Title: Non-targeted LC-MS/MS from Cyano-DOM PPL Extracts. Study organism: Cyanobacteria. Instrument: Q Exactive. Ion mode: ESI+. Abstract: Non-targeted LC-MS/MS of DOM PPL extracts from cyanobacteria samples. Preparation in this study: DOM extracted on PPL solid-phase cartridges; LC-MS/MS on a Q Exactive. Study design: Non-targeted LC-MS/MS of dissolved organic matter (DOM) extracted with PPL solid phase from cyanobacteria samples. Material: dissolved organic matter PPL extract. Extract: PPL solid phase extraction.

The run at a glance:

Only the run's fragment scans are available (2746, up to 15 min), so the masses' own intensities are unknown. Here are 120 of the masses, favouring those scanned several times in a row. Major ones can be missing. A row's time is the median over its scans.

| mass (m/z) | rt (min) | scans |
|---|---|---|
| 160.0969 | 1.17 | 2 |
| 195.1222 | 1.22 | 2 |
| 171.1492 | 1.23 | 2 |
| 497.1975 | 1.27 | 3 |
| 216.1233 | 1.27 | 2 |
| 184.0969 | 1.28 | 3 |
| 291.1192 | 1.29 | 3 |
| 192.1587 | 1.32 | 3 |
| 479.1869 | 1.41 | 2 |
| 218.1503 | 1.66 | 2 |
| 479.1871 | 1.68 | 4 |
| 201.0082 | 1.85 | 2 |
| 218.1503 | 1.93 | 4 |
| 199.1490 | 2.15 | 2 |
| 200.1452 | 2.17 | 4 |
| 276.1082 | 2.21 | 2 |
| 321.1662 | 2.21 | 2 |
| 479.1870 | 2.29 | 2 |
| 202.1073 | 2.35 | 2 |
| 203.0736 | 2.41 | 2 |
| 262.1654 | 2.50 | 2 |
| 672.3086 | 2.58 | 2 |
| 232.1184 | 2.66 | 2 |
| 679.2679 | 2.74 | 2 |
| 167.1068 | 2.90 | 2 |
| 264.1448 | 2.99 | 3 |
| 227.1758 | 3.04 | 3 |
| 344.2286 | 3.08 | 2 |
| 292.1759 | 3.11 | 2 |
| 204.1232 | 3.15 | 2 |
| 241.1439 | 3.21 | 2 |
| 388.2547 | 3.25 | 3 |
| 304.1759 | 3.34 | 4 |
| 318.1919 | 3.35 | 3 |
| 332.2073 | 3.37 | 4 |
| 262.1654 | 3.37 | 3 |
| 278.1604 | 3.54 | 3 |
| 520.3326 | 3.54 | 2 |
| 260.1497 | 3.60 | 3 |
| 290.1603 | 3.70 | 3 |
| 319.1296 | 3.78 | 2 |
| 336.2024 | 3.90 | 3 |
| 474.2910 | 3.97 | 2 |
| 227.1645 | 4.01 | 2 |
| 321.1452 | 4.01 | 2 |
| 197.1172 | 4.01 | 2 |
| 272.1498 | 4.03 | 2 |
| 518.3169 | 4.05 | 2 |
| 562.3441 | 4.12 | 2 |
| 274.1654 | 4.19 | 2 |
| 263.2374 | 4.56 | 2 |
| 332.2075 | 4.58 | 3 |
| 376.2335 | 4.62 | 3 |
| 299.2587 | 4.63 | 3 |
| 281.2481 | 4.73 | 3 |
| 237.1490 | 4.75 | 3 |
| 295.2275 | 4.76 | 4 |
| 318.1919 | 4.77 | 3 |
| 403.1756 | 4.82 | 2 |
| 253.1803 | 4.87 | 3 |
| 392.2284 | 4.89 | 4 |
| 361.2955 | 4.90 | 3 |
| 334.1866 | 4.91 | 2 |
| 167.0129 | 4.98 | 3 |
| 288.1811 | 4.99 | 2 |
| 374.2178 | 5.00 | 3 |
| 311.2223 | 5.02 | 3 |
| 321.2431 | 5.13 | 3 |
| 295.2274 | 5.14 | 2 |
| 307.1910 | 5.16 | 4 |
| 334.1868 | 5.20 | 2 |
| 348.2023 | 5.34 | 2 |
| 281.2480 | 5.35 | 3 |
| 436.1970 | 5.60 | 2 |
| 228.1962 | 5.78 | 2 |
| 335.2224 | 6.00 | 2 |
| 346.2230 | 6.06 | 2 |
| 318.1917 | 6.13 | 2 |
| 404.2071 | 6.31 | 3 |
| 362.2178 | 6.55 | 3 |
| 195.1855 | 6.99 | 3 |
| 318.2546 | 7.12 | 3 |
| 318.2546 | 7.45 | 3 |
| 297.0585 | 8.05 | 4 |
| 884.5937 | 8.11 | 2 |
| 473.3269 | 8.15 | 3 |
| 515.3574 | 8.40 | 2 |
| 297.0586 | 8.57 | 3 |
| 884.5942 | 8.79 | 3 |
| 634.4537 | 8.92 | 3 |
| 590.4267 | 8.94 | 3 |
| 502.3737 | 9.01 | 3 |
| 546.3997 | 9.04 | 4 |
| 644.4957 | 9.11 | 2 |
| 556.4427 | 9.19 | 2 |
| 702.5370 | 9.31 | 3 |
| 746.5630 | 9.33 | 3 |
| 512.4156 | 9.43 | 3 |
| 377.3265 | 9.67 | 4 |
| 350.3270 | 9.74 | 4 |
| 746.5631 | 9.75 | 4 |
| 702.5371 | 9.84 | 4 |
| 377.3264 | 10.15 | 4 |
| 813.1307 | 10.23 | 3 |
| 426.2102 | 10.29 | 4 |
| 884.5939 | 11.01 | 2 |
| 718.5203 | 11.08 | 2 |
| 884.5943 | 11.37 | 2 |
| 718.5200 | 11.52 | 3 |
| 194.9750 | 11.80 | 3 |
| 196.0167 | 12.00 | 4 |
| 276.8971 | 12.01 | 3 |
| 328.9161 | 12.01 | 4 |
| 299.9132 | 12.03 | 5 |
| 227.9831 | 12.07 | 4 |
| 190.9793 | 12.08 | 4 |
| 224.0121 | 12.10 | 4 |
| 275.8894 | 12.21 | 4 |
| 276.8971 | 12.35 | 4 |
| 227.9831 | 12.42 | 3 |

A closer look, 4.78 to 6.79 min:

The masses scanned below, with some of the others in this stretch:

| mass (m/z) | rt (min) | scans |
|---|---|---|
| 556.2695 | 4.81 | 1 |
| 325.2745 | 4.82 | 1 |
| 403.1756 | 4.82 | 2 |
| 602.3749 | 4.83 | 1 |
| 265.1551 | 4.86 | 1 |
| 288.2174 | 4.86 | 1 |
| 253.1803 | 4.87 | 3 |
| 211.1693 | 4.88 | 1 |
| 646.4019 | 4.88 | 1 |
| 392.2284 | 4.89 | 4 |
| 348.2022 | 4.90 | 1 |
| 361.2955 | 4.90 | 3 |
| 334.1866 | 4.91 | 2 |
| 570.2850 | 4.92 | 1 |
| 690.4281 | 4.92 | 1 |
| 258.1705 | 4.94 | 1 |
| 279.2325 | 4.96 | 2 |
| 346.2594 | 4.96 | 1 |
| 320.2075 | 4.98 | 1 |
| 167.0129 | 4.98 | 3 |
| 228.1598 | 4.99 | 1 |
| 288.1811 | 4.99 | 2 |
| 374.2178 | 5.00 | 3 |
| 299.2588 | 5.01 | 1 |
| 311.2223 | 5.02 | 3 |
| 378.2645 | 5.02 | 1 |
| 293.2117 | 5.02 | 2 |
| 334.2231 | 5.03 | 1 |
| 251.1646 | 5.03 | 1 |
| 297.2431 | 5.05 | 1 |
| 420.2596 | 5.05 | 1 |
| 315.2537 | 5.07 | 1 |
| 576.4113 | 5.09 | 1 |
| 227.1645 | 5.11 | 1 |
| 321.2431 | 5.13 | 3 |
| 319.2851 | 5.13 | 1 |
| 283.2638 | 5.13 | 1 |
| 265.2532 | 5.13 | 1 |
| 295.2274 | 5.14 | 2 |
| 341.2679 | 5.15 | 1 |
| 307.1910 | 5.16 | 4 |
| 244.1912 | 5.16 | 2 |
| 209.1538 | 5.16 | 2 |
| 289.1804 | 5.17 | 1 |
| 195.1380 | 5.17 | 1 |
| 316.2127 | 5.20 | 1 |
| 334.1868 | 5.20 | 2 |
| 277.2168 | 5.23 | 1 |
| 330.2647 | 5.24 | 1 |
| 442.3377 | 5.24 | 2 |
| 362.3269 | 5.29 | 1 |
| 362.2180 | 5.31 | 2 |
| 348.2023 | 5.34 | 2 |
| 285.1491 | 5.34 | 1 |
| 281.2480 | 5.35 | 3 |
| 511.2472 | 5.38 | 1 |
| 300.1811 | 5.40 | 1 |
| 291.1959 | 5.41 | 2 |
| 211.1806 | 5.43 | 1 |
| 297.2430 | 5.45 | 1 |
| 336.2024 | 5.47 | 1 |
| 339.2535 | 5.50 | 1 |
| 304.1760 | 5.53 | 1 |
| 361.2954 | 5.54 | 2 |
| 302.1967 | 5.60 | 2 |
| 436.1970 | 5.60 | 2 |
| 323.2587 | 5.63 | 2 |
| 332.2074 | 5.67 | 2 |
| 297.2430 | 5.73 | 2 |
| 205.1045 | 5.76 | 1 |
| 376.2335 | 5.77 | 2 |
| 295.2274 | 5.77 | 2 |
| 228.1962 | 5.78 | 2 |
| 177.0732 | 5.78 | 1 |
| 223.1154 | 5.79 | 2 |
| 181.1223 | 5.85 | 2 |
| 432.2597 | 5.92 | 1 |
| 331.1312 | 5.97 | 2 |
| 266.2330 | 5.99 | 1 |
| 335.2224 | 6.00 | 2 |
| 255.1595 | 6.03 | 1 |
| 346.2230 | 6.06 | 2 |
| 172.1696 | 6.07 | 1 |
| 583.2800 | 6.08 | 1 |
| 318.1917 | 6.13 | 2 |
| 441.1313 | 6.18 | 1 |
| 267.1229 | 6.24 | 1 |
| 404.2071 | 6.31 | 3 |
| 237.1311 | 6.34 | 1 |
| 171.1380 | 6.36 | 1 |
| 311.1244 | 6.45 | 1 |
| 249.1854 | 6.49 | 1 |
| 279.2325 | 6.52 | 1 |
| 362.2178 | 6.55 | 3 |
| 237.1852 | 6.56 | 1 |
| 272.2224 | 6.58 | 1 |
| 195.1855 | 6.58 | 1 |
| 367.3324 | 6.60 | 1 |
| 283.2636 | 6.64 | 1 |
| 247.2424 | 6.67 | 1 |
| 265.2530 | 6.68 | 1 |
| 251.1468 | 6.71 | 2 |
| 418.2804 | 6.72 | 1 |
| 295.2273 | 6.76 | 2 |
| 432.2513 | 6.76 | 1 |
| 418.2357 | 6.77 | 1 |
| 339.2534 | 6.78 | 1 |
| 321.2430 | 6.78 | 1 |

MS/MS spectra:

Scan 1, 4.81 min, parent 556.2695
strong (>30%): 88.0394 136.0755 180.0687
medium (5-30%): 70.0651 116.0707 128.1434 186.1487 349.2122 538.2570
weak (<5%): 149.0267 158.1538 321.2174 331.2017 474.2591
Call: C26H42N3O8S+; most likely C26H41N3O8S as [M+H]+. No structure assigned. Confidence 0.99. Likely class: Peptidomimetics.
Possible structures for C26H41N3O8S [M+H]+ (probability): CCCCCCCC(NC=O)C(O)C(=O)NC(Cc1ccc(O)cc1)C(=O)N(C)C(CC[S+](C)[O-])C(=O)O (in silico) 14%; other 86%
Peak assignments: 70.0651 C4H8N+; 88.0394 C3H6NO2+; 116.0707 C5H10NO2+; 128.1434 C8H18N+; 136.0755 C8H10NO+; 180.0687 C6H14NO3S+; 186.1487 C10H20NO2+; 321.2174 C18H29N2O3+; 349.2122 C19H29N2O4+; 538.2570 C26H40N3O7S+ (loss of H2O)

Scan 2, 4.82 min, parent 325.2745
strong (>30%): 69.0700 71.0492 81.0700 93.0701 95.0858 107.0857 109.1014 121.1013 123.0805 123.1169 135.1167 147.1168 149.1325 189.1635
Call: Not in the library, but it fragments like FA 20:2 offset by +15.9949 = +O. That gives C20H36O3 ([M+H]+). The scaffold is a hypothesis.
Peak assignments: 81.0700 C6H9+; 93.0701 C7H9+; 95.0858 C7H11+; 107.0857 C8H11+; 109.1014 C8H13+; 121.1013 C9H13+; 123.0805 C8H11O+; 123.1169 C9H15+; 135.1167 C10H15+; 147.1168 C11H15+; 149.1325 C11H17+

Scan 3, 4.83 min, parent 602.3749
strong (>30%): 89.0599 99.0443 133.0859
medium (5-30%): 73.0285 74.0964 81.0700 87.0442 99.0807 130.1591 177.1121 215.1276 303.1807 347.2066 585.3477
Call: C27H56NO13+; most likely C27H52O13 as [M+NH4]+. No structure assigned. Confidence 0.98.
Peak assignments: 73.0285 C3H5O2+; 81.0700 C6H9+; 87.0442 C4H7O2+; 89.0599 C4H9O2+; 99.0443 C5H7O2+; 99.0807 C6H11O+; 133.0859 C6H13O3+; 177.1121 C8H17O4+; 215.1276 C11H19O4+; 303.1807 C15H27O6+; 585.3477 C27H53O13+ (loss of NH3)

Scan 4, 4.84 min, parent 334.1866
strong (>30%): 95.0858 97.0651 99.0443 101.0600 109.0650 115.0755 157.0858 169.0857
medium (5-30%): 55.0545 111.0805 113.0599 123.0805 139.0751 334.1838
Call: Ion formula C15H28NO7+; adduct and structure open. Confidence 0.95.
Peak assignments: 55.0545 C4H7+; 95.0858 C7H11+; 97.0651 C6H9O+; 99.0443 C5H7O2+; 101.0600 C5H9O2+; 109.0650 C7H9O+; 111.0805 C7H11O+; 113.0599 C6H9O2+; 115.0755 C6H11O2+; 123.0805 C8H11O+; 139.0751 C8H11O2+; 157.0858 C8H13O3+; 169.0857 C9H13O3+; 334.1838 C15H28NO7+ (precursor)

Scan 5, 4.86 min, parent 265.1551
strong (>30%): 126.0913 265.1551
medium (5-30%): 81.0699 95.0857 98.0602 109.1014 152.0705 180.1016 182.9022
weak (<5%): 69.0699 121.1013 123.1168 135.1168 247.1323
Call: Ion formula C14H21N2O3+; adduct and structure open. Another ion of the same compound would help confirm this. Confidence 0.93.
Peak assignments: 69.0699 C5H9+; 81.0699 C6H9+; 95.0857 C7H11+; 98.0602 C5H8NO+; 109.1014 C8H13+; 121.1013 C9H13+; 123.1168 C9H15+; 126.0913 C7H12NO+; 135.1168 C10H15+; 152.0705 C8H10NO2+; 180.1016 C10H14NO2+ (loss of C4H7NO); 265.1551 C14H21N2O3+ (precursor)

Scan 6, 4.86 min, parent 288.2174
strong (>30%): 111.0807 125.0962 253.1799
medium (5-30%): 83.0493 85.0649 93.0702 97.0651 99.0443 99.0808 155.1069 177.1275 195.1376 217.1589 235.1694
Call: C15H30NO4+; most likely C15H26O4 as [M+NH4]+. No structure assigned. Confidence 0.99.
Peak assignments: 83.0493 C5H7O+; 85.0649 C5H9O+; 93.0702 C7H9+; 97.0651 C6H9O+; 99.0443 C5H7O2+; 99.0808 C6H11O+; 111.0807 C7H11O+; 125.0962 C8H13O+; 155.1069 C9H15O2+; 177.1275 C12H17O+; 195.1376 C12H19O2+; 217.1589 C15H21O+; 235.1694 C15H23O2+ (loss of 2 H2O + NH3); 253.1799 C15H25O3+ (loss of H2O + NH3)

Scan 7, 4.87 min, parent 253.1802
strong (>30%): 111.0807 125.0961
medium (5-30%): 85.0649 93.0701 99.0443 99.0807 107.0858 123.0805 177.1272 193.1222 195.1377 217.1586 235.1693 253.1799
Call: Comes out with scan 6, and the two masses fit one molecule, C15H26O4, as [M+NH4]+ there and [M+H-H2O]+ here. The ion is then C15H25O3+.
Peak assignments: 85.0649 C5H9O+; 93.0701 C7H9+; 99.0443 C5H7O2+; 99.0807 C6H11O+; 107.0858 C8H11+; 111.0807 C7H11O+; 123.0805 C8H11O+; 125.0961 C8H13O+; 177.1272 C12H17O+ (loss of C3H8O2); 193.1222 C12H17O2+ (loss of C3H8O); 195.1377 C12H19O2+ (loss of C3H6O); 217.1586 C15H21O+ (loss of 2 H2O); 235.1693 C15H23O2+ (loss of H2O); 253.1799 C15H25O3+ (precursor)

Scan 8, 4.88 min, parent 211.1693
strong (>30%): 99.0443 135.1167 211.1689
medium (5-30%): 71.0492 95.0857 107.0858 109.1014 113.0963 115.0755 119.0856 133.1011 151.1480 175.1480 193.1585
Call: Ion formula C13H23O2+; adduct and structure open. Confidence 0.99.
Peak assignments: 71.0492 C4H7O+; 95.0857 C7H11+; 99.0443 C5H7O2+; 107.0858 C8H11+; 109.1014 C8H13+; 113.0963 C7H13O+ (loss of C6H10O); 115.0755 C6H11O2+ (loss of C7H12); 133.1011 C10H13+; 135.1167 C10H15+ (loss of C3H8O2); 151.1480 C11H19+ (loss of C2H4O2); 175.1480 C13H19+ (loss of 2 H2O); 193.1585 C13H21O+ (loss of H2O); 211.1689 C13H23O2+ (precursor)

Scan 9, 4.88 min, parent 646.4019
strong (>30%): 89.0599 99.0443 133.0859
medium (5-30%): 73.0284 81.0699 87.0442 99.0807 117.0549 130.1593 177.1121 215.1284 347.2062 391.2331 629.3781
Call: C29H60NO14+; most likely C29H56O14 as [M+NH4]+. No structure assigned. Confidence 0.97. Likely class: Carboxylic acids and derivatives.
Possible structures for C29H56O14 [M+NH4]+ (probability): C#CCOCCOCCOCCOCCOCCOCCOCCOCCOCCOCCOCCOCCOCCO 21%; other 79%
Peak assignments: 73.0284 C3H5O2+; 81.0699 C6H9+; 87.0442 C4H7O2+; 89.0599 C4H9O2+; 99.0443 C5H7O2+; 99.0807 C6H11O+; 117.0549 C5H9O3+; 133.0859 C6H13O3+; 177.1121 C8H17O4+; 215.1284 C11H19O4+; 347.2062 C17H31O7+

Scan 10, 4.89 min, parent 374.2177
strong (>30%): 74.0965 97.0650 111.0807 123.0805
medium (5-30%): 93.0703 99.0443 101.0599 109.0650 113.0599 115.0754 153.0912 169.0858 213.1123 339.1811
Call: Ion formula C18H32NO7+; adduct and structure open. Confidence 0.93.
Peak assignments: 93.0703 C7H9+; 97.0650 C6H9O+; 99.0443 C5H7O2+; 101.0599 C5H9O2+; 109.0650 C7H9O+; 111.0807 C7H11O+; 113.0599 C6H9O2+; 115.0754 C6H11O2+; 123.0805 C8H11O+; 153.0912 C9H13O2+; 169.0858 C9H13O3+; 213.1123 C11H17O4+; 339.1811 C18H27O6+ (loss of H2O + NH3)

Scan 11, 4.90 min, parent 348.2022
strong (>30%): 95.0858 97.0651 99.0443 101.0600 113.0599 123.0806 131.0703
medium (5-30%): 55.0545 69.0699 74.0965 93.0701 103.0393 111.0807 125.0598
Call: Ion formula C16H30NO7+; adduct and structure open. Confidence 0.96.
Peak assignments: 55.0545 C4H7+; 69.0699 C5H9+; 93.0701 C7H9+; 95.0858 C7H11+; 97.0651 C6H9O+; 99.0443 C5H7O2+; 101.0600 C5H9O2+; 103.0393 C4H7O3+; 111.0807 C7H11O+; 113.0599 C6H9O2+; 123.0806 C8H11O+; 125.0598 C7H9O2+; 131.0703 C6H11O3+

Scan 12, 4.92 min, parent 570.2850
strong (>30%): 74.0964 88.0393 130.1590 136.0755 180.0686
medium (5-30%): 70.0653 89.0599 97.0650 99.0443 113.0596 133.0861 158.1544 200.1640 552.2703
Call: C27H44N3O8S+; most likely C27H43N3O8S as [M+H]+. No structure assigned. Confidence 0.94. Likely class: Peptidomimetics.
Peak assignments: 70.0653 C4H8N+; 74.0964 C4H12N+; 88.0393 C3H6NO2+; 97.0650 C6H9O+; 99.0443 C5H7O2+; 113.0596 C6H9O2+; 130.1590 C8H20N+; 136.0755 C8H10NO+; 158.1544 C9H20NO+; 180.0686 C6H14NO3S+; 200.1640 C11H22NO2+

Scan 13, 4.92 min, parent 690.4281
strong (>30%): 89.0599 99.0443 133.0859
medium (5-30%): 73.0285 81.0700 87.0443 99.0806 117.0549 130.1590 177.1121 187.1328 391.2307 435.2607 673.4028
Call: C31H64NO15+; most likely C31H60O15 as [M+NH4]+. No structure assigned. Confidence 0.97.
Possible structures for C31H60O15 [M+NH4]+ (probability): C#CCOCCOCCOCCOCCOCCOCCOCCOCCOCCOCCOCCOCCOCCOCCO 19%; C=CC(=O)OCCOCCOCCOCCOCCOCCOCCOCCOCCOCCOCCOCCOCCOCC 6%; other 75%
Peak assignments: 73.0285 C3H5O2+; 81.0700 C6H9+; 87.0443 C4H7O2+; 89.0599 C4H9O2+; 99.0443 C5H7O2+; 99.0806 C6H11O+; 117.0549 C5H9O3+; 133.0859 C6H13O3+; 177.1121 C8H17O4+; 187.1328 C10H19O3+; 673.4028 C31H61O15+ (loss of NH3)

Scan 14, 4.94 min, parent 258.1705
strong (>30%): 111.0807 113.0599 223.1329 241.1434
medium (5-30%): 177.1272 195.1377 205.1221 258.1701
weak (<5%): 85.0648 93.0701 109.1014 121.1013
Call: Ion formula C13H24NO4+; adduct and structure open. Confidence 1.00. Likely class: Lactones.
Peak assignments: 111.0807 C7H11O+; 113.0599 C6H9O2+; 177.1272 C12H17O+; 195.1377 C12H19O2+ (loss of CH5NO2); 205.1221 C13H17O2+ (loss of 2 H2O + NH3); 223.1329 C13H19O3+ (loss of H2O + NH3); 241.1434 C13H21O4+ (loss of NH3); 258.1701 C13H24NO4+ (precursor)

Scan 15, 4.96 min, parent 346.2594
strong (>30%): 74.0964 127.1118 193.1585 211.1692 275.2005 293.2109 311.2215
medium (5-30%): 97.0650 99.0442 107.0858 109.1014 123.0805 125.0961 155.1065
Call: Ion formula C18H36NO5+; adduct and structure open. Confidence 0.94.
Peak assignments: 97.0650 C6H9O+; 99.0442 C5H7O2+; 107.0858 C8H11+; 109.1014 C8H13+; 123.0805 C8H11O+; 125.0961 C8H13O+; 127.1118 C8H15O+; 155.1065 C9H15O2+; 211.1692 C13H23O2+; 275.2005 C18H27O2+; 293.2109 C18H29O3+ (loss of 2 H2O + NH3); 311.2215 C18H31O4+ (loss of H2O + NH3)

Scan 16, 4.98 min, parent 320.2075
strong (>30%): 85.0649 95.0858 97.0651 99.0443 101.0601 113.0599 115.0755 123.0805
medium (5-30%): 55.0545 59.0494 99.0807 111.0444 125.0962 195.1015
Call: Ion formula C15H30NO6+; adduct and structure open. Confidence 0.97.
Peak assignments: 55.0545 C4H7+; 59.0494 C3H7O+; 85.0649 C5H9O+; 95.0858 C7H11+; 97.0651 C6H9O+; 99.0443 C5H7O2+; 99.0807 C6H11O+; 101.0601 C5H9O2+; 111.0444 C6H7O2+; 113.0599 C6H9O2+; 115.0755 C6H11O2+; 123.0805 C8H11O+; 125.0962 C8H13O+

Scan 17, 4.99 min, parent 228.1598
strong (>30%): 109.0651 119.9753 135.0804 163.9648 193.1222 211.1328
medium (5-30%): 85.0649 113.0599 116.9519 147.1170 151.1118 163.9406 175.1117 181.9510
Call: C12H22NO3+; most likely C12H18O3 as [M+NH4]+. No structure assigned. Confidence 0.98.
Peak assignments: 85.0649 C5H9O+; 109.0651 C7H9O+; 113.0599 C6H9O2+; 135.0804 C9H11O+; 147.1170 C11H15+; 151.1118 C10H15O+ (loss of C2H7NO2); 175.1117 C12H15O+ (loss of 2 H2O + NH3); 193.1222 C12H17O2+ (loss of H2O + NH3); 211.1328 C12H19O3+ (loss of NH3)

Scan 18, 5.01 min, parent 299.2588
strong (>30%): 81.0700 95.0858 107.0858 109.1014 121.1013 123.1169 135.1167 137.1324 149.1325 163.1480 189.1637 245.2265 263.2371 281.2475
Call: Ion formula C18H35O3+; adduct and structure open. Confidence 1.00.
Peak assignments: 81.0700 C6H9+; 95.0858 C7H11+; 107.0858 C8H11+; 109.1014 C8H13+; 121.1013 C9H13+; 123.1169 C9H15+; 135.1167 C10H15+; 137.1324 C10H17+; 149.1325 C11H17+; 163.1480 C12H19+; 245.2265 C18H29+ (loss of 3 H2O); 263.2371 C18H31O+ (loss of 2 H2O); 281.2475 C18H33O2+ (loss of H2O)

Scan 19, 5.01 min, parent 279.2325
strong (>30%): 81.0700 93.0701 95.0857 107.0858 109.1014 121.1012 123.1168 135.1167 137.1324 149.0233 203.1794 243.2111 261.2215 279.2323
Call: Ion formula C18H31O2+; adduct and structure open. Confidence 1.00.
Peak assignments: 81.0700 C6H9+; 93.0701 C7H9+; 95.0857 C7H11+; 107.0858 C8H11+; 109.1014 C8H13+; 121.1012 C9H13+; 123.1168 C9H15+; 135.1167 C10H15+; 137.1324 C10H17+; 203.1794 C15H23+ (loss of C3H8O2); 243.2111 C18H27+ (loss of 2 H2O); 261.2215 C18H29O+ (loss of H2O); 279.2323 C18H31O2+ (precursor)

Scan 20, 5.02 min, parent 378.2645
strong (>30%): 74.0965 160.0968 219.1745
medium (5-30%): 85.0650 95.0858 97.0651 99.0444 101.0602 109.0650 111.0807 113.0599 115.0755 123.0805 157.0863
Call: Ion formula C22H36NO4+; adduct and structure open. Confidence 0.98.
Peak assignments: 74.0965 C4H12N+; 85.0650 C5H9O+; 95.0858 C7H11+; 97.0651 C6H9O+; 99.0444 C5H7O2+; 101.0602 C5H9O2+; 109.0650 C7H9O+; 111.0807 C7H11O+; 113.0599 C6H9O2+; 115.0755 C6H11O2+; 123.0805 C8H11O+; 157.0863 C8H13O3+; 160.0968 C7H14NO3+; 219.1745 C15H23O+

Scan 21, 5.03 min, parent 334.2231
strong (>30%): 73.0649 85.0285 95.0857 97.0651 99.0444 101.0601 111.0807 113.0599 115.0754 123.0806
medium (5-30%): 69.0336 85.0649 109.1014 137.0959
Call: C16H32NO6+; most likely C16H28O6 as [M+NH4]+. No structure assigned. Confidence 0.94.
Peak assignments: 69.0336 C4H5O+; 73.0649 C4H9O+; 85.0285 C4H5O2+; 85.0649 C5H9O+; 95.0857 C7H11+; 97.0651 C6H9O+; 99.0444 C5H7O2+; 101.0601 C5H9O2+; 109.1014 C8H13+; 111.0807 C7H11O+; 113.0599 C6H9O2+; 115.0754 C6H11O2+; 123.0806 C8H11O+; 137.0959 C9H13O+

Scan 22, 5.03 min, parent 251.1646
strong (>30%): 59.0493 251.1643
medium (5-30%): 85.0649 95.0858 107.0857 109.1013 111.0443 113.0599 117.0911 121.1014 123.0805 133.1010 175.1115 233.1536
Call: C15H23O3+; most likely C15H22O3 as [M+H]+. No structure assigned. Confidence 0.85.
Peak assignments: 59.0493 C3H7O+; 85.0649 C5H9O+; 95.0858 C7H11+; 107.0857 C8H11+; 109.1013 C8H13+; 111.0443 C6H7O2+; 113.0599 C6H9O2+; 117.0911 C6H13O2+; 121.1014 C9H13+; 123.0805 C8H11O+; 133.1010 C10H13+; 175.1115 C12H15O+ (loss of C3H8O2); 233.1536 C15H21O2+ (loss of H2O); 251.1643 C15H23O3+ (precursor)

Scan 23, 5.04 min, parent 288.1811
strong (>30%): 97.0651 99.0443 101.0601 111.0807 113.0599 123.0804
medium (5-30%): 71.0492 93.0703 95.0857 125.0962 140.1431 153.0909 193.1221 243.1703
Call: Ion formula C14H26NO5+; adduct and structure open. Confidence 0.96.
Peak assignments: 71.0492 C4H7O+; 93.0703 C7H9+; 95.0857 C7H11+; 97.0651 C6H9O+; 99.0443 C5H7O2+; 101.0601 C5H9O2+; 111.0807 C7H11O+; 113.0599 C6H9O2+; 123.0804 C8H11O+; 125.0962 C8H13O+; 153.0909 C9H13O2+; 193.1221 C12H17O2+

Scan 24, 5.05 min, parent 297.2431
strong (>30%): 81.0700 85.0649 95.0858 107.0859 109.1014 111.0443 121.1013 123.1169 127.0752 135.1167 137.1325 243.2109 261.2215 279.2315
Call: Ion formula C18H33O3+; adduct and structure open. Confidence 1.00.
Peak assignments: 81.0700 C6H9+; 85.0649 C5H9O+; 95.0858 C7H11+; 107.0859 C8H11+; 109.1014 C8H13+; 111.0443 C6H7O2+; 121.1013 C9H13+; 123.1169 C9H15+; 127.0752 C7H11O2+; 135.1167 C10H15+; 137.1325 C10H17+; 243.2109 C18H27+ (loss of 3 H2O); 261.2215 C18H29O+ (loss of 2 H2O); 279.2315 C18H31O2+ (loss of H2O)

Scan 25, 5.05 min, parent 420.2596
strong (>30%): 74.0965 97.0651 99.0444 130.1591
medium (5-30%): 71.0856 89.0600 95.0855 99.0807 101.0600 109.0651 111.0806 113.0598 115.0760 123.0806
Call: Ion formula C20H38NO8+; adduct and structure open. Confidence 0.96.
Peak assignments: 71.0856 C5H11+; 89.0600 C4H9O2+; 95.0855 C7H11+; 97.0651 C6H9O+; 99.0444 C5H7O2+; 99.0807 C6H11O+; 101.0600 C5H9O2+; 109.0651 C7H9O+; 111.0806 C7H11O+; 113.0598 C6H9O2+; 115.0760 C6H11O2+; 123.0806 C8H11O+

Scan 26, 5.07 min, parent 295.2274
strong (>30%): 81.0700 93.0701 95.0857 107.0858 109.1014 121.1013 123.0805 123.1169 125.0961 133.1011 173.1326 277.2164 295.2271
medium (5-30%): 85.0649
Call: Ion formula C18H31O3+; adduct and structure open. Confidence 1.00.
Peak assignments: 81.0700 C6H9+; 85.0649 C5H9O+; 93.0701 C7H9+; 95.0857 C7H11+; 107.0858 C8H11+; 109.1014 C8H13+; 121.1013 C9H13+; 123.0805 C8H11O+; 123.1169 C9H15+; 125.0961 C8H13O+; 133.1011 C10H13+; 277.2164 C18H29O2+ (loss of H2O); 295.2271 C18H31O3+ (precursor)

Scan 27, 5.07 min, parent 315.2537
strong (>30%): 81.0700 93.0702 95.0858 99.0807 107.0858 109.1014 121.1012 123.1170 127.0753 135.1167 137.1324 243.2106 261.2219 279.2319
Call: Level 3: related to FA 18:2;O, with +H2O (+18.0106 Da). Ion formula C18H35O4+. The link is tentative.
Peak assignments: 81.0700 C6H9+; 93.0702 C7H9+; 95.0858 C7H11+; 99.0807 C6H11O+; 107.0858 C8H11+; 109.1014 C8H13+; 121.1012 C9H13+; 123.1170 C9H15+; 135.1167 C10H15+; 137.1324 C10H17+; 243.2106 C18H27+; 261.2219 C18H29O+ (loss of 3 H2O); 279.2319 C18H31O2+ (loss of 2 H2O)

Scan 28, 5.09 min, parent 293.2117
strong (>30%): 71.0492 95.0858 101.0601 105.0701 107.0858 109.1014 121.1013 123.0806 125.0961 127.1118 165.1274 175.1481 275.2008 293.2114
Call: Ion formula C18H29O3+; adduct and structure open. Confidence 1.00. Likely class: Fatty Acyls.
Peak assignments: 71.0492 C4H7O+; 95.0858 C7H11+; 101.0601 C5H9O2+; 105.0701 C8H9+; 107.0858 C8H11+; 109.1014 C8H13+; 121.1013 C9H13+; 123.0806 C8H11O+; 125.0961 C8H13O+; 127.1118 C8H15O+; 165.1274 C11H17O+; 175.1481 C13H19+; 275.2008 C18H27O2+ (loss of H2O); 293.2114 C18H29O3+ (precursor)

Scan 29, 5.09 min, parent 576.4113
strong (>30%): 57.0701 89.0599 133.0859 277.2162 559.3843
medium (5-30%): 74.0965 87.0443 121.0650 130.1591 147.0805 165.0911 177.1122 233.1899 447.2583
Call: Ion formula C30H58NO9+; adduct and structure open. Confidence 1.00.
Peak assignments: 57.0701 C4H9+; 87.0443 C4H7O2+; 89.0599 C4H9O2+; 121.0650 C8H9O+; 133.0859 C6H13O3+; 147.0805 C10H11O+; 165.0911 C10H13O2+; 177.1122 C8H17O4+; 233.1899 C16H25O+; 277.2162 C18H29O2+; 447.2583 C22H39O9+; 559.3843 C30H55O9+ (loss of NH3)

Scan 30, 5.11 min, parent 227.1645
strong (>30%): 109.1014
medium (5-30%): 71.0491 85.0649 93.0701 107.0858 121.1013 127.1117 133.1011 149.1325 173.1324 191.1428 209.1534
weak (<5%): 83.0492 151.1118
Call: C13H23O3+; most likely C13H22O3 as [M+H]+. No structure assigned. Confidence 0.92.
Peak assignments: 71.0491 C4H7O+; 83.0492 C5H7O+; 85.0649 C5H9O+; 93.0701 C7H9+; 107.0858 C8H11+; 109.1014 C8H13+; 121.1013 C9H13+; 127.1117 C8H15O+; 133.1011 C10H13+; 149.1325 C11H17+ (loss of C2H6O3); 151.1118 C10H15O+ (loss of C3H8O2); 173.1324 C13H17+ (loss of 3 H2O); 191.1428 C13H19O+ (loss of 2 H2O); 209.1534 C13H21O2+ (loss of H2O)

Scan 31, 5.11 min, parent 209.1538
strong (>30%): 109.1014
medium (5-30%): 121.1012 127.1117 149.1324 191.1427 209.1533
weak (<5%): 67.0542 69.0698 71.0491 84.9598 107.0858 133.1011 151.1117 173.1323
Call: Appears at about the same time as scan 30, and together they fit one molecule, C13H22O3, as [M+H]+ there and [M+H-H2O]+ here. The ion is then C13H21O2+.
Peak assignments: 67.0542 C5H7+; 69.0698 C5H9+; 107.0858 C8H11+; 109.1014 C8H13+; 121.1012 C9H13+ (loss of C4H8O2); 127.1117 C8H15O+ (loss of C5H6O); 149.1324 C11H17+ (loss of C2H4O2); 151.1117 C10H15O+ (loss of C3H6O); 173.1323 C13H17+ (loss of 2 H2O); 191.1427 C13H19O+ (loss of H2O); 209.1533 C13H21O2+ (precursor)

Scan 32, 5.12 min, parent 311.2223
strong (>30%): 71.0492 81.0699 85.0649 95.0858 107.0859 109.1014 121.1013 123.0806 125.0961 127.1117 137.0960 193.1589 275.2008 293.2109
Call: Ion formula C18H31O4+; adduct and structure open. Confidence 1.00.
Peak assignments: 71.0492 C4H7O+; 81.0699 C6H9+; 85.0649 C5H9O+; 95.0858 C7H11+; 107.0859 C8H11+; 109.1014 C8H13+; 121.1013 C9H13+; 123.0806 C8H11O+; 125.0961 C8H13O+; 127.1117 C8H15O+; 137.0960 C9H13O+; 193.1589 C13H21O+; 275.2008 C18H27O2+ (loss of 2 H2O); 293.2109 C18H29O3+ (loss of H2O)

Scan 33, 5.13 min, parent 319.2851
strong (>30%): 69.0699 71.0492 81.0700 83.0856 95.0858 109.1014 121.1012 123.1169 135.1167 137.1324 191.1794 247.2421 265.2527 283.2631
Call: C18H39O4+; most likely C18H38O4 as [M+H]+. No structure assigned. Confidence 0.94.
Peak assignments: 69.0699 C5H9+; 71.0492 C4H7O+; 81.0700 C6H9+; 83.0856 C6H11+; 95.0858 C7H11+; 109.1014 C8H13+; 121.1012 C9H13+; 123.1169 C9H15+; 135.1167 C10H15+; 137.1324 C10H17+; 247.2421 C18H31+; 265.2527 C18H33O+ (loss of 3 H2O); 283.2631 C18H35O2+ (loss of 2 H2O)

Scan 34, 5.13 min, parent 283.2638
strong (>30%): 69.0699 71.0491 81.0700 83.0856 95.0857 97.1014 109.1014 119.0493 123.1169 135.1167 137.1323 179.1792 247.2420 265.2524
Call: Elutes with scan 33, and together they fit one molecule, C18H38O4, as [M+H]+ there and [M+H-2H2O]+ here. That would make the ion C18H35O2+.
Peak assignments: 69.0699 C5H9+; 71.0491 C4H7O+; 81.0700 C6H9+; 83.0856 C6H11+; 95.0857 C7H11+; 97.1014 C7H13+; 109.1014 C8H13+; 123.1169 C9H15+; 135.1167 C10H15+; 137.1323 C10H17+; 179.1792 C13H23+; 247.2420 C18H31+ (loss of 2 H2O); 265.2524 C18H33O+ (loss of H2O)

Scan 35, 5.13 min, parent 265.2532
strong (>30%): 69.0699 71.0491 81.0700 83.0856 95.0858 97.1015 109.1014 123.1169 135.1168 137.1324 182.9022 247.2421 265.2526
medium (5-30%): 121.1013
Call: Ion formula C18H33O+; adduct and structure open. Confidence 1.00.
Peak assignments: 69.0699 C5H9+; 71.0491 C4H7O+; 81.0700 C6H9+; 83.0856 C6H11+; 95.0858 C7H11+; 97.1015 C7H13+; 109.1014 C8H13+; 121.1013 C9H13+; 123.1169 C9H15+; 135.1168 C10H15+; 137.1324 C10H17+; 247.2421 C18H31+ (loss of H2O); 265.2526 C18H33O+ (precursor)

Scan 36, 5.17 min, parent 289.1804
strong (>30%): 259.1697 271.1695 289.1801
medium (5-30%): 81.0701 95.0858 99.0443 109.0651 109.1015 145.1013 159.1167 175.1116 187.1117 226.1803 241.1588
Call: Ion formula C18H25O3+; adduct and structure open. Confidence 1.00.
Peak assignments: 81.0701 C6H9+; 95.0858 C7H11+; 99.0443 C5H7O2+; 109.0651 C7H9O+; 109.1015 C8H13+; 145.1013 C11H13+; 159.1167 C12H15+; 175.1116 C12H15O+; 187.1117 C13H15O+; 241.1588 C17H21O+ (loss of CH4O2); 259.1697 C17H23O2+ (loss of CH2O); 271.1695 C18H23O2+ (loss of H2O); 289.1801 C18H25O3+ (precursor)

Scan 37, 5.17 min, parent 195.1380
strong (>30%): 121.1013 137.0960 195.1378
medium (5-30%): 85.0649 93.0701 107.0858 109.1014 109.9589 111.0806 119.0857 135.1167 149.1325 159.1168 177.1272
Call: Ion formula C12H19O2+; adduct and structure open. Confidence 1.00.
Peak assignments: 85.0649 C5H9O+; 93.0701 C7H9+; 107.0858 C8H11+ (loss of C4H8O2); 109.1014 C8H13+ (loss of C4H6O2); 111.0806 C7H11O+ (loss of C5H8O); 119.0857 C9H11+ (loss of C3H8O2); 121.1013 C9H13+ (loss of C3H6O2); 135.1167 C10H15+ (loss of C2H4O2); 137.0960 C9H13O+ (loss of C3H6O); 149.1325 C11H17+ (loss of CH2O2); 159.1168 C12H15+ (loss of 2 H2O); 177.1272 C12H17O+ (loss of H2O); 195.1378 C12H19O2+ (precursor)

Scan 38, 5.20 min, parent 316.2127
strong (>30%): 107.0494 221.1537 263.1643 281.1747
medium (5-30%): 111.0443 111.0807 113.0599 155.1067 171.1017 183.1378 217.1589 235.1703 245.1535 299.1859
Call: Ion formula C16H30NO5+; adduct and structure open. Confidence 1.00.
Peak assignments: 107.0494 C7H7O+; 111.0443 C6H7O2+; 111.0807 C7H11O+; 113.0599 C6H9O2+; 155.1067 C9H15O2+; 171.1017 C9H15O3+; 183.1378 C11H19O2+; 217.1589 C15H21O+; 221.1537 C14H21O2+; 235.1703 C15H23O2+; 245.1535 C16H21O2+; 263.1643 C16H23O3+ (loss of 2 H2O + NH3); 281.1747 C16H25O4+ (loss of H2O + NH3); 299.1859 C16H27O5+ (loss of NH3)

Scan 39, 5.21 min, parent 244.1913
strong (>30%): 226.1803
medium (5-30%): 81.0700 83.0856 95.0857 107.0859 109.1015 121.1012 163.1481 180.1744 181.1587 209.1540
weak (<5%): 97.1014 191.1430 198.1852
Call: Comes out with scan 30, and together they fit one molecule, C13H22O3, as [M+H]+ there and [M+NH4]+ here. So this ion is probably C13H26NO3+.
Possible structures for C13H25NO3 [M+H]+ (probability): 13-amino-13-oxotridecanoic acid, NC(=O)CCCCCCCCCCCC(=O)O (in silico) 21%; other 79%
Peak assignments: 81.0700 C6H9+; 83.0856 C6H11+; 95.0857 C7H11+; 97.1014 C7H13+; 107.0859 C8H11+; 109.1015 C8H13+; 121.1012 C9H13+; 163.1481 C12H19+; 180.1744 C12H22N+ (loss of CH2O2 + H2O); 181.1587 C12H21O+ (loss of CH5NO2); 191.1430 C13H19O+ (loss of 2 H2O + NH3); 198.1852 C12H24NO+ (loss of CH2O2); 209.1540 C13H21O2+ (loss of H2O + NH3); 226.1803 C13H24NO2+ (loss of H2O)

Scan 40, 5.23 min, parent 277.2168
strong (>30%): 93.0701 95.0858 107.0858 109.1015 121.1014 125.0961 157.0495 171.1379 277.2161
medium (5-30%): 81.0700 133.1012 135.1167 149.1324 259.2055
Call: Ion formula C18H29O2+; adduct and structure open. May be an in-source fragment. Confidence 1.00.
Peak assignments: 81.0700 C6H9+; 93.0701 C7H9+; 95.0858 C7H11+; 107.0858 C8H11+; 109.1015 C8H13+; 121.1014 C9H13+; 125.0961 C8H13O+; 133.1012 C10H13+; 135.1167 C10H15+; 149.1324 C11H17+; 171.1379 C10H19O2+; 259.2055 C18H27O+ (loss of H2O); 277.2161 C18H29O2+ (precursor)

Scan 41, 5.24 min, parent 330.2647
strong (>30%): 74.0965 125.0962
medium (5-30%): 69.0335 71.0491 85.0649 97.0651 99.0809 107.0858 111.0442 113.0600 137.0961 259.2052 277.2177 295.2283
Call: Ion formula C18H36NO4+; adduct and structure open. Confidence 0.94.
Peak assignments: 69.0335 C4H5O+; 71.0491 C4H7O+; 85.0649 C5H9O+; 97.0651 C6H9O+; 99.0809 C6H11O+; 107.0858 C8H11+; 111.0442 C6H7O2+; 113.0600 C6H9O2+; 125.0962 C8H13O+; 137.0961 C9H13O+; 259.2052 C18H27O+; 277.2177 C18H29O2+ (loss of 2 H2O + NH3); 295.2283 C18H31O3+ (loss of H2O + NH3)

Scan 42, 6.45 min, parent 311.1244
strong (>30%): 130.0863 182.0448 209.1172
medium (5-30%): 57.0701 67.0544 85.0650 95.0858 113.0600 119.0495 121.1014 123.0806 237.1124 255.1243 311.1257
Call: C14H19N2O6+; most likely C14H18N2O6 as [M+H]+. No structure assigned. Confidence 0.81.
Peak assignments: 57.0701 C4H9+; 67.0544 C5H7+; 85.0650 C5H9O+; 95.0858 C7H11+; 113.0600 C6H9O2+; 119.0495 C8H7O+; 121.1014 C9H13+; 123.0806 C8H11O+; 130.0863 C6H12NO2+; 182.0448 C8H8NO4+; 209.1172 C12H17O3+; 237.1124 C13H17O4+ (loss of CH2N2O2); 311.1257 C14H19N2O6+ (precursor)

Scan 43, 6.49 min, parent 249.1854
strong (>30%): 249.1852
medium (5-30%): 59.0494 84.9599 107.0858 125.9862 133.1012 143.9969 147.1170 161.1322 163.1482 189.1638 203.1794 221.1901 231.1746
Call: Ion formula C16H25O2+; adduct and structure open. Confidence 0.99.
Peak assignments: 59.0494 C3H7O+; 107.0858 C8H11+; 133.1012 C10H13+; 147.1170 C11H15+; 161.1322 C12H17+ (loss of C4H8O2); 163.1482 C12H19+ (loss of C4H6O2); 189.1638 C14H21+ (loss of C2H4O2); 203.1794 C15H23+ (loss of CH2O2); 221.1901 C15H25O+ (loss of CO); 231.1746 C16H23O+ (loss of H2O); 249.1852 C16H25O2+ (precursor)

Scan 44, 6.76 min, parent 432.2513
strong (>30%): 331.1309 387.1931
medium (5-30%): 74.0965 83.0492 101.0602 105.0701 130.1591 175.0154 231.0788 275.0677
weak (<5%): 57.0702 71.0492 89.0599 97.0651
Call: Precursor loses C2H7N to 387.1931. Low-mass fragments fit 130.1591 C8H20N+, 105.0701 C8H9+, 101.0602 C5H9O2+, 83.0492 C5H7O+, 74.0965 C4H12N+. Formula candidates: C21H39NO6P+ 0.36. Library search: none.

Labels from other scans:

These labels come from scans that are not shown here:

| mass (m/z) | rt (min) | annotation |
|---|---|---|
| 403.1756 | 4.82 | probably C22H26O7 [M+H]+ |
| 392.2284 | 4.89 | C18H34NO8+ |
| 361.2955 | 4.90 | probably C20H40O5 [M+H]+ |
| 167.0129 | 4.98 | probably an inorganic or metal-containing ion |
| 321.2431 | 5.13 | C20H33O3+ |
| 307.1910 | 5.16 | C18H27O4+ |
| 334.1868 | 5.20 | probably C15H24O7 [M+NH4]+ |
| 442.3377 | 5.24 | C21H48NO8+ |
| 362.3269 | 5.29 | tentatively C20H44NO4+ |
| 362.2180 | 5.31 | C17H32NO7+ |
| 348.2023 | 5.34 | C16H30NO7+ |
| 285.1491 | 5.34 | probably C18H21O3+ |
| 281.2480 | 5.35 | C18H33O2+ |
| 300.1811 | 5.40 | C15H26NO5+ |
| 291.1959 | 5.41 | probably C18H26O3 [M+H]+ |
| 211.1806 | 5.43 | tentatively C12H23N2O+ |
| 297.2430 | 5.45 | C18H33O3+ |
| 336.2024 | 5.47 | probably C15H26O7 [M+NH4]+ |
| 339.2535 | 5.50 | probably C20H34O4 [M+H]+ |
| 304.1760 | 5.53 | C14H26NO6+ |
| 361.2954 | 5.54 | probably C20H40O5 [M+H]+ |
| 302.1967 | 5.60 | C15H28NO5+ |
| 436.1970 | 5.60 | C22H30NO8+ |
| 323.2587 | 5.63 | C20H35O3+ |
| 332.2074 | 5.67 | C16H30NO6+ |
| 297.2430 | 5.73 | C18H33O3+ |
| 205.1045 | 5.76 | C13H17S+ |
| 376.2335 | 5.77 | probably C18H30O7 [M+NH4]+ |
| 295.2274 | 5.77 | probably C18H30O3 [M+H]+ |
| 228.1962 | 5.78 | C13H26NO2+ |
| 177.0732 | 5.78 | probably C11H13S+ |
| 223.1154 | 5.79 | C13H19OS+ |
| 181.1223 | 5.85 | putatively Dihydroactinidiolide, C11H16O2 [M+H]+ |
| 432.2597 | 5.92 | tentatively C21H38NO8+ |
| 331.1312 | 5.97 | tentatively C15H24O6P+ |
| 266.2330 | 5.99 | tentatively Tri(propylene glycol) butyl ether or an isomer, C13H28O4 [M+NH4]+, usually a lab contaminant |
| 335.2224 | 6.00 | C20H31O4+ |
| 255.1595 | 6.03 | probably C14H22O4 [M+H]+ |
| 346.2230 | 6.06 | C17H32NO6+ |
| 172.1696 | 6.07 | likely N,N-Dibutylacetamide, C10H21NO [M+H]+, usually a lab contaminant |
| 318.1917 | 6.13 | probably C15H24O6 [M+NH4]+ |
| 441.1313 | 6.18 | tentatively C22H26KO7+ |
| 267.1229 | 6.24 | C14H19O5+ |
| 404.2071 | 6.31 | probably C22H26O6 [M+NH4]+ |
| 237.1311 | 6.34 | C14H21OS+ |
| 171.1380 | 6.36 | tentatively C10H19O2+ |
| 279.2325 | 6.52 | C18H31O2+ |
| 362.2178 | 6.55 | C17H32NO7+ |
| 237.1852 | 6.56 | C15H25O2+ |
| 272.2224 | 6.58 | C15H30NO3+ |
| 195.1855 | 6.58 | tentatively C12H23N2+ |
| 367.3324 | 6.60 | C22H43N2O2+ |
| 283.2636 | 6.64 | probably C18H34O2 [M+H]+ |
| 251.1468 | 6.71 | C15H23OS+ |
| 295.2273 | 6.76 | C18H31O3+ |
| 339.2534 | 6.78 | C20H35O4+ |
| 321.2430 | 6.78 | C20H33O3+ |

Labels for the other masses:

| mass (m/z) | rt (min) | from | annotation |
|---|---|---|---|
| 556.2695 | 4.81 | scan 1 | probably C26H41N3O8S [M+H]+ |
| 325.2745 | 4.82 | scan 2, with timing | probably [M+H-2H2O]+ of the molecule that gives 361.2955 (C20H40O5) |
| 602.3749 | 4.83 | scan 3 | probably C27H52O13 [M+NH4]+, in a PEG-type series, so probably a contaminant |
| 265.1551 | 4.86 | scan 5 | probably C14H21N2O3+ |
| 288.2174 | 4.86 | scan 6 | probably C15H26O4 [M+NH4]+ |
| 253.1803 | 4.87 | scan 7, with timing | probably [M+H-H2O]+ of the molecule that gives 288.2174 (C15H26O4) |
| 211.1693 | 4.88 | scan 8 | C13H23O2+ |
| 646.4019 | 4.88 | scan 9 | probably C29H56O14 [M+NH4]+, in a PEG-type series, so probably a contaminant |
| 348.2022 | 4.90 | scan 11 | C16H30NO7+ |
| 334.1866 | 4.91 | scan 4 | C15H28NO7+ |
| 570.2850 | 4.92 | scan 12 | probably C27H43N3O8S [M+H]+ |
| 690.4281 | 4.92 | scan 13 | probably C31H60O15 [M+NH4]+, in a PEG-type series, so probably a contaminant |
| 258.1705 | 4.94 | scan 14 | C13H24NO4+ |
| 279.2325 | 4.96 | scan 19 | C18H31O2+ |
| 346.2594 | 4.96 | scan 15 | C18H36NO5+ |
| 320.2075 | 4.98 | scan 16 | C15H30NO6+ |
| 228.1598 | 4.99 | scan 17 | probably C12H18O3 [M+NH4]+ |
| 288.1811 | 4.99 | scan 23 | C14H26NO5+, in a PEG-type series, so probably a contaminant |
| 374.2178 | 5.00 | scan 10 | C18H32NO7+ |
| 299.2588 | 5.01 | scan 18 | C18H35O3+ |
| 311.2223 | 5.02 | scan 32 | C18H31O4+ |
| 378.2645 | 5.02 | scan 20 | C22H36NO4+ |
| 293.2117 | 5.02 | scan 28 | C18H29O3+ |
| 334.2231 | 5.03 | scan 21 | probably C16H28O6 [M+NH4]+ |
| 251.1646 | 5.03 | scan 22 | probably C15H22O3 [M+H]+ |
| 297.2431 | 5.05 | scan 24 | C18H33O3+ |
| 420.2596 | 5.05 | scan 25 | C20H38NO8+, in a PEG-type series, so probably a contaminant |
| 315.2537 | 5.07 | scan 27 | C18H35O4+ |
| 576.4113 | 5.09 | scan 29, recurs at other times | C30H58NO9+ (perhaps background, or a peak's tail) |
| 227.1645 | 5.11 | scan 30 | probably C13H22O3 [M+H]+ |
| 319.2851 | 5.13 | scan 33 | probably C18H38O4 [M+H]+ |
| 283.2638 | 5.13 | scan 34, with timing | probably [M+H-2H2O]+ of the molecule that gives 319.2851 (C18H38O4) |
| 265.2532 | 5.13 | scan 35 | C18H33O+ |
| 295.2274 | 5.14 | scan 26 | C18H31O3+ |
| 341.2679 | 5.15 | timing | probably [M+Na]+ of the molecule that gives 319.2851 (C18H38O4) |
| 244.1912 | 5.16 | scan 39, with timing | probably [M+NH4]+ of the molecule that gives 227.1645 (C13H22O3) |
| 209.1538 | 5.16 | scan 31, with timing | probably [M+H-H2O]+ of the molecule that gives 227.1645 (C13H22O3) |
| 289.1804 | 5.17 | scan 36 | C18H25O3+ |
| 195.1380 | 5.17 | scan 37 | C12H19O2+ |
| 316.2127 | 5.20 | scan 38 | C16H30NO5+ |
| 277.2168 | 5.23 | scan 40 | C18H29O2+ |
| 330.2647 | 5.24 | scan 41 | C18H36NO4+ |
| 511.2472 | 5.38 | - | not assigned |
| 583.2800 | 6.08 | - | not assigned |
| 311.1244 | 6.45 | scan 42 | probably C14H18N2O6 [M+H]+ |
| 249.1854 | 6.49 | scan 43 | C16H25O2+ |
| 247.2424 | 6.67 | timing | probably [M+H-2H2O]+ of the molecule that gives 283.2636 (C18H34O2) |
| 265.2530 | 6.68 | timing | probably [M+H-H2O]+ of the molecule that gives 283.2636 (C18H34O2) |
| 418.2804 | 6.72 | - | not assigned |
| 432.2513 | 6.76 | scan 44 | not assigned |
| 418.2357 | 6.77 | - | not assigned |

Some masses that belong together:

- At 4.86 min, 2 masses probably come from one molecule, C15H26O4: 288.2174 [M+NH4]+ and 253.1803 [M+H-H2O]+.
- At 4.90 min, 2 masses probably come from one molecule, C20H40O5: 361.2955 [M+H]+ and 325.2745 [M+H-2H2O]+.
- At 5.11 min, 3 masses probably come from one molecule, C13H22O3: 227.1645 [M+H]+, 244.1912 [M+NH4]+ and 209.1538 [M+H-H2O]+.
- At 5.13 min, 3 masses probably come from one molecule, C18H38O4: 319.2851 [M+H]+, 341.2679 [M+Na]+ and 283.2638 [M+H-2H2O]+.
- At 6.64 min, 3 masses probably come from one molecule, C18H34O2: 283.2636 [M+H]+, 265.2530 [M+H-H2O]+ and 247.2424 [M+H-2H2O]+.